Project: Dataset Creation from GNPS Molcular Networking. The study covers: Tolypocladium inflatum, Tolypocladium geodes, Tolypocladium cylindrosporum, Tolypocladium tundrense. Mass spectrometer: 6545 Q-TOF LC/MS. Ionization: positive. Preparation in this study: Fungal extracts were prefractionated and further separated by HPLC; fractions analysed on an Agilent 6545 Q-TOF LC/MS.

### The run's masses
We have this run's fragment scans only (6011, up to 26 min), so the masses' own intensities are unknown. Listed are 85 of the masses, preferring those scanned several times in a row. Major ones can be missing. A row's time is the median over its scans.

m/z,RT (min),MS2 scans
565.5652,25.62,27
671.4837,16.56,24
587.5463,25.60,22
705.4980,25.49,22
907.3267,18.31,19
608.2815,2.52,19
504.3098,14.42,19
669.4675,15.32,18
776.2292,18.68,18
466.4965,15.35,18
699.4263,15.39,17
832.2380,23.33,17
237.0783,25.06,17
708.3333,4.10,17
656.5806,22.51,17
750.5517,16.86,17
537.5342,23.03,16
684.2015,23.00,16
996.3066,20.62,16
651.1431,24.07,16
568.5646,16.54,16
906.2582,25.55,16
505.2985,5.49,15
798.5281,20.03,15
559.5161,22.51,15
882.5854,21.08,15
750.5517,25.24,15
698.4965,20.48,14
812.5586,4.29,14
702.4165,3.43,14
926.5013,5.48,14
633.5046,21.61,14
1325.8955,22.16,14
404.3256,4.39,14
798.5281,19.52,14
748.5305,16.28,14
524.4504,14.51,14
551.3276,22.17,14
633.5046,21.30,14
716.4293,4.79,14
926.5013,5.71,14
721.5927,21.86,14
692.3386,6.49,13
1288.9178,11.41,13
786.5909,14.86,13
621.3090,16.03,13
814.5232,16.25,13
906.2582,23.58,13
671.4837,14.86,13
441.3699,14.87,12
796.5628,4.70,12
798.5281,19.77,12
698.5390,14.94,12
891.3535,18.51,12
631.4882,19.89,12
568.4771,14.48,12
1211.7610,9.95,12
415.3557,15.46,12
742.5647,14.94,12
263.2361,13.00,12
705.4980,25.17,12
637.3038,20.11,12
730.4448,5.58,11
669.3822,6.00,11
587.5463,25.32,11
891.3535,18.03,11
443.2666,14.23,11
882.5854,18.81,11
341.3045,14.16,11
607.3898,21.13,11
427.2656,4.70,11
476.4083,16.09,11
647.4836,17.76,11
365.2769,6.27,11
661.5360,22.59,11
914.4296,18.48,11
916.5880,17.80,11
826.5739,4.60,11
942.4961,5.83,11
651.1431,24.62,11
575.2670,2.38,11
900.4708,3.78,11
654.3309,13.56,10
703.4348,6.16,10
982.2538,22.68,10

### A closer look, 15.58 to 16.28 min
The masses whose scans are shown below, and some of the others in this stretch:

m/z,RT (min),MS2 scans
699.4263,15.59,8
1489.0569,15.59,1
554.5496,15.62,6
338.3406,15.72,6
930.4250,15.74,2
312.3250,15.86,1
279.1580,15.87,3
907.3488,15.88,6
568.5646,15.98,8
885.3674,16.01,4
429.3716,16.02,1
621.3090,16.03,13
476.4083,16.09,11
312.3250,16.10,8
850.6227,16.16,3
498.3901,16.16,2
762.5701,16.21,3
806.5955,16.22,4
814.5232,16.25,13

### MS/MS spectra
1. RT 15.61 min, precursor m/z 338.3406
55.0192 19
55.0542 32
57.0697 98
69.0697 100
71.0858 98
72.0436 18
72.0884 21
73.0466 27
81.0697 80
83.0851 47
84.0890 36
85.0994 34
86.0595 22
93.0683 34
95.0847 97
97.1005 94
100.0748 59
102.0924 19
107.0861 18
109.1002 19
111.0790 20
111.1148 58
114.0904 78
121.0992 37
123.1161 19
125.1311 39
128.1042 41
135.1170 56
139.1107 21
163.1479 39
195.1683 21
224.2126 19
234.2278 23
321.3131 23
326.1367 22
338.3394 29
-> Probably FA 22:1 amide, C22H43NO, as [M+H]+. Estimated probability 0.89.
Annotated peaks:
55.0542 C4H7+
57.0697 C4H9+
69.0697 C5H9+
71.0858 C5H11+
72.0436 C3H6NO+
81.0697 C6H9+
83.0851 C6H11+
86.0595 C4H8NO+
95.0847 C7H11+
97.1005 C7H13+
100.0748 C5H10NO+
107.0861 C8H11+
109.1002 C8H13+
114.0904 C6H12NO+
123.1161 C9H15+
135.1170 C10H15+
139.1107 C9H15O+
163.1479 C12H19+
321.3131 C22H41O+ (NH3 lost)
338.3394 precursor

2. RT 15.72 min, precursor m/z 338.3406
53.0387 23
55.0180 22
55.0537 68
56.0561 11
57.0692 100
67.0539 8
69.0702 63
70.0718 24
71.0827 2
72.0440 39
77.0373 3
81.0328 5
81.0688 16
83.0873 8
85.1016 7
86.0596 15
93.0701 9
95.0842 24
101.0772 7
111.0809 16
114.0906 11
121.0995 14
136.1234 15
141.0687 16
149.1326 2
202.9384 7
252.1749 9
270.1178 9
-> Ion C22H44NO+, likely [M+H]+ of C22H43NO; structure open. Estimated probability 0.76.
Annotated peaks:
53.0387 C4H5+
55.0180 C3H3O+
55.0537 C4H7+
57.0692 C4H9+
67.0539 C5H7+
69.0702 C5H9+
72.0440 C3H6NO+
81.0328 C5H5O+
81.0688 C6H9+
85.1016 C6H13+
86.0596 C4H8NO+
93.0701 C7H9+
111.0809 C7H11O+
114.0906 C6H12NO+

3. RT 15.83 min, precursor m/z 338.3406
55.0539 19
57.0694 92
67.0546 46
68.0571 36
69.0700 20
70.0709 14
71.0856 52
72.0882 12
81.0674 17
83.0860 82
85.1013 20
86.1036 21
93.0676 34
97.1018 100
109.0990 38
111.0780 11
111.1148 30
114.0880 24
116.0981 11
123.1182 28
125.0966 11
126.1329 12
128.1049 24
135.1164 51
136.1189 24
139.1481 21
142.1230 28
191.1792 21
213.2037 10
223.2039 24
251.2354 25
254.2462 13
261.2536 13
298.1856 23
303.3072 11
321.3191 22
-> Probably FA 22:1 amide, C22H43NO, as [M+H]+. Estimated probability 0.85.
Annotated peaks:
55.0539 C4H7+
57.0694 C4H9+
67.0546 C5H7+
69.0700 C5H9+
71.0856 C5H11+
83.0860 C6H11+
85.1013 C6H13+
97.1018 C7H13+
125.0966 C8H13O+
135.1164 C10H15+
139.1481 C10H19+
142.1230 C8H16NO+
223.2039 C15H27O+
251.2354 C17H31O+ (C5H13N lost)
254.2462 C16H32NO+ (C6H12 lost)

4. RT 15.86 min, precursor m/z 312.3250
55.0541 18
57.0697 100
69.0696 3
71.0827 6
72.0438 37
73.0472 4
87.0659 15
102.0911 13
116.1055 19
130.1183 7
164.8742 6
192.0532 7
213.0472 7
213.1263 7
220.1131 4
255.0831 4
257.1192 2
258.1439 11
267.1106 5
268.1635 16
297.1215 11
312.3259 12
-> Ion C20H42NO+, likely [M+H]+ of C20H41NO; structure open. A better scan would help confirm this. Estimated probability 0.92.
Annotated peaks:
55.0541 C4H7+
57.0697 C4H9+
72.0438 C3H6NO+
102.0911 C5H12NO+
312.3259 precursor

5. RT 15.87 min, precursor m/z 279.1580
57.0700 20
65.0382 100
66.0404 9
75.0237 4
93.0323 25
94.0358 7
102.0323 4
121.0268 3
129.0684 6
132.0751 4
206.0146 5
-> [M+H]+ of C16H22O4; a weak lead is Dibutyl phthalate, CCCCOC(=O)c1ccccc1C(=O)OCCCC or something close to it. A better scan would help confirm this. Estimated probability 0.51.
Possible structures for C16H22O4 [M+H]+ (probability):
Dibutyl phthalate, CCCCOC(=O)c1ccccc1C(=O)OCCCC, p=6%
Diisobutyl phthalate, CC(C)COC(=O)c1ccccc1C(=O)OCC(C)C, p=5%
Butyl isobutyl phthalate, CCCCOC(=O)c1ccccc1C(=O)OCC(C)C, p=4%
2-(2-methylheptoxycarbonyl)benzoic acid, CCCCCC(C)COC(=O)c1ccccc1C(=O)O, p=4%
2-(5-methylheptoxycarbonyl)benzoic acid, CCC(C)CCCCOC(=O)c1ccccc1C(=O)O, p=3%
something else, p=78%
Annotated peaks:
57.0700 C4H9+
65.0382 C5H5+

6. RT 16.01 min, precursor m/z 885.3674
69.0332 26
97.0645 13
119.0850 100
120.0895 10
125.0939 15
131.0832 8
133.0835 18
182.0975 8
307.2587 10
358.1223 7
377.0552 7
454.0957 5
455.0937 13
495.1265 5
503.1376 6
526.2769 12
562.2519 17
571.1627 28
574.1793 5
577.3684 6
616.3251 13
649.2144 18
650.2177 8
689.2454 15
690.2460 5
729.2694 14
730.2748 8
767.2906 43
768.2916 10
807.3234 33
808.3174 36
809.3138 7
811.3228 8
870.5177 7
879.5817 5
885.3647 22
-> Neutral losses: C6H6 to 807.3234. Low-mass fragments fit 119.0850 C9H11+. Formula: undetermined. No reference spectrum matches.

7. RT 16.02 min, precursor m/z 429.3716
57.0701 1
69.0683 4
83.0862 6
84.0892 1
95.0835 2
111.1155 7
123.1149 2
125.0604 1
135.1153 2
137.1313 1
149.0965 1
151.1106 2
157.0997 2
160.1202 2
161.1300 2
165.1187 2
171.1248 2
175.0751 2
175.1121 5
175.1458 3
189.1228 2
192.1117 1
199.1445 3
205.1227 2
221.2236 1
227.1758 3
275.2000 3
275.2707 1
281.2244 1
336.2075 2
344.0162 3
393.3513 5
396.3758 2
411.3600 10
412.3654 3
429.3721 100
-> Ion formula C29H49O2+; adduct and structure open.

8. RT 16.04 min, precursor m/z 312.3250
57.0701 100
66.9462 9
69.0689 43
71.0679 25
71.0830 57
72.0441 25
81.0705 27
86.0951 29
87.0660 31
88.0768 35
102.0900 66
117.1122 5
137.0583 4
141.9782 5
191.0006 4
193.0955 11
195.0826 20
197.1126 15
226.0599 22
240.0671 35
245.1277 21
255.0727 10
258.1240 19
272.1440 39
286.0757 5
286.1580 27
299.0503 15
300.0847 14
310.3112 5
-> Ion formula C20H42NO+; adduct and structure open. Some main peaks are unassigned, so the spectrum may be mixed.

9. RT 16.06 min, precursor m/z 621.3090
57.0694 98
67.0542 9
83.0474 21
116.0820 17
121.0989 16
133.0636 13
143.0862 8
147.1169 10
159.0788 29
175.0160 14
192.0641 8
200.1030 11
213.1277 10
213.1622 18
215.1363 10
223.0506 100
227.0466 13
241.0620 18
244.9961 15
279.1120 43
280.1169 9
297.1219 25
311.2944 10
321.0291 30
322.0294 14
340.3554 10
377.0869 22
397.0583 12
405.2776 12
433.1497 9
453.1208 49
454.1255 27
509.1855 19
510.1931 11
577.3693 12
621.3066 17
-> Ion C33H51O7P2+, likely [M+H]+ of C33H50O7P2; structure open. Estimated probability 0.88.
Annotated peaks:
57.0694 C4H9+
67.0542 C5H7+
133.0636 C9H9O+
143.0862 C11H11+
147.1169 C11H15+
175.0160 C6H8O4P+
213.1277 C15H17O+
213.1622 C16H21+
227.0466 C10H12O4P+
241.0620 C11H14O4P+
244.9961 C5H11O7P2+
279.1120 C8H25O6P2+
311.2944 C20H39O2+
397.0583 C17H19O7P2+
453.1208 C21H27O7P2+
509.1855 C25H35O7P2+
510.1931 C25H36O7P2+•
621.3066 precursor

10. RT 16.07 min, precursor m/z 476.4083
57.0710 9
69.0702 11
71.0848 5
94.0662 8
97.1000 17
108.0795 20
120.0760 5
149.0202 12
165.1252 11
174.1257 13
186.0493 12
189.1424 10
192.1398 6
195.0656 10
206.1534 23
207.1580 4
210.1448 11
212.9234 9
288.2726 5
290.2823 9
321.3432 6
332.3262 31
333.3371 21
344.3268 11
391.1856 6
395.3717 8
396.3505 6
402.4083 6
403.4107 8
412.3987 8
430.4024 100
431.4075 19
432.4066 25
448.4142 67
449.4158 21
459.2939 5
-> Tentative composition C30H54NO3+. Estimated probability 0.78.
Annotated peaks:
69.0702 C5H9+
71.0848 C5H11+
97.1000 C7H13+
206.1534 C13H20NO+
290.2823 C20H36N+
402.4083 C28H52N+ (C2H2O3 lost)
430.4024 C29H52NO+ (CH2O2 lost)
448.4142 C29H54NO2+ (CO lost)

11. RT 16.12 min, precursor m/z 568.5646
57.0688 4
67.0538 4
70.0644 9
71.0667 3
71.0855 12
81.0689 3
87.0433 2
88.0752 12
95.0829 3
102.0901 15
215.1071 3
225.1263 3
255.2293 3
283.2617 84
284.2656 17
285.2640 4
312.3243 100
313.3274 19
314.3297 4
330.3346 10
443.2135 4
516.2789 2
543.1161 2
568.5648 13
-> Tentative composition C36H74NO3+. Estimated probability 0.76.
Annotated peaks:
57.0688 C4H9+
67.0538 C5H7+
70.0644 C4H8N+
71.0855 C5H11+
88.0752 C4H10NO+
283.2617 C18H35O2+
312.3243 C20H42NO+
330.3346 C20H44NO2+
568.5648 precursor

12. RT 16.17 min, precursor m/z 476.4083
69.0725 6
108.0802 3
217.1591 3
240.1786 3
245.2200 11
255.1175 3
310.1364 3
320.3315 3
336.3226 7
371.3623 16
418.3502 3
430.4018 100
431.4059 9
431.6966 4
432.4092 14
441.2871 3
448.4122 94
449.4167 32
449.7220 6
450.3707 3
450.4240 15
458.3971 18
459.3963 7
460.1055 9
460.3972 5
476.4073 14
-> Tentative composition C30H54NO3+. A better scan would help confirm this. Estimated probability 0.77.
Annotated peaks:
430.4018 C29H52NO+ (CH2O2 lost)
448.4122 C29H54NO2+ (CO lost)
458.3971 C30H52NO2+ (H2O lost)
476.4073 precursor

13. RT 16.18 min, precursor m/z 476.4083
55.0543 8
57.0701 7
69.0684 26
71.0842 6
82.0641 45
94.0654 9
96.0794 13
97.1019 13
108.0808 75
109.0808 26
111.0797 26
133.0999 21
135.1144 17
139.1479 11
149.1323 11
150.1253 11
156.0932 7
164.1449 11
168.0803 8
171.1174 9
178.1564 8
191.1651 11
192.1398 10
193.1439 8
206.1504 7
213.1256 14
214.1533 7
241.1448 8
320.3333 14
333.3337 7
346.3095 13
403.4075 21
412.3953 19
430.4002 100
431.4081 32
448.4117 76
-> Tentative composition C30H54NO3+. A better scan would help confirm this.

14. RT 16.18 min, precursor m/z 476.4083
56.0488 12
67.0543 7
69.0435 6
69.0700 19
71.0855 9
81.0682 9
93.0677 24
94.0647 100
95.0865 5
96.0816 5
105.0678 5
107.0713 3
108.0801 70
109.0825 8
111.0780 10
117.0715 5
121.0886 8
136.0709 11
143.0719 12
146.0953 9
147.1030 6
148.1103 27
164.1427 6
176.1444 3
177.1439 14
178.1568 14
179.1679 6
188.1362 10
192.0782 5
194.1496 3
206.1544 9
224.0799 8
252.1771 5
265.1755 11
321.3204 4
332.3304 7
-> Tentative composition C30H54NO3+. A better scan would help confirm this. Estimated probability 0.77.
Annotated peaks:
56.0488 C3H6N+
67.0543 C5H7+
69.0700 C5H9+
71.0855 C5H11+
94.0647 C6H8N+
96.0816 C6H10N+
108.0801 C7H10N+
143.0719 C10H9N+•
146.0953 C10H12N+
164.1427 C11H18N+
206.1544 C13H20NO+
332.3304 C23H42N+

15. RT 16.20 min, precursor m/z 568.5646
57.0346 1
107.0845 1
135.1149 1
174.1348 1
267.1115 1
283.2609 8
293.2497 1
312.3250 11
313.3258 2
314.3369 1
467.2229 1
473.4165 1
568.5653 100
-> Ion formula C36H74NO3+; adduct and structure open. A better scan would help confirm this.

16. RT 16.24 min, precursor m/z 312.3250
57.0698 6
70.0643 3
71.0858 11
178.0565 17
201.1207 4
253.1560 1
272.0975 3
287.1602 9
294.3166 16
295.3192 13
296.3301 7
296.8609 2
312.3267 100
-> Tentative composition C20H42NO+.

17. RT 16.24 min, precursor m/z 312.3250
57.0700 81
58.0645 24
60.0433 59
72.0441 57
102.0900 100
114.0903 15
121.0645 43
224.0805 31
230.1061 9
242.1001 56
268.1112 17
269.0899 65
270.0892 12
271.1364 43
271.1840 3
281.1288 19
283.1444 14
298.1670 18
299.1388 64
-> Tentative composition C20H42NO+. A better scan would help confirm this.

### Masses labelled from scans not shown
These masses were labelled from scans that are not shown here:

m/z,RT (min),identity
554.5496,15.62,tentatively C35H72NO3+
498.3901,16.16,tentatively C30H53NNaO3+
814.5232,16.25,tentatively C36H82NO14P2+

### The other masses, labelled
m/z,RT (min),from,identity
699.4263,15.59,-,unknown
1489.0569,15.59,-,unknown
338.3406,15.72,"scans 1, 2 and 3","likely FA 22:1 amide, C22H43NO [M+H]+, usually a lab contaminant"
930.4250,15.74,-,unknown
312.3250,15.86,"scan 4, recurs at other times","probably C20H41NO [M+H]+ (perhaps background, or a peak's tail)"
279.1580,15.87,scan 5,"tentatively Dibutyl phthalate or an isomer, C16H22O4 [M+H]+, usually a lab contaminant"
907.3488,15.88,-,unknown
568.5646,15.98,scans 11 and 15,tentatively C36H74NO3+
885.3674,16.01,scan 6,unknown
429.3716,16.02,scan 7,probably C29H49O2+
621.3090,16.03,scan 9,probably C33H50O7P2 [M+H]+
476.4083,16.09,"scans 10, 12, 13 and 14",tentatively C30H54NO3+
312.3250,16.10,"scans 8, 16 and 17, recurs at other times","probably C20H42NO+ (the spectrum may be mixed) (perhaps background, or a peak's tail)"
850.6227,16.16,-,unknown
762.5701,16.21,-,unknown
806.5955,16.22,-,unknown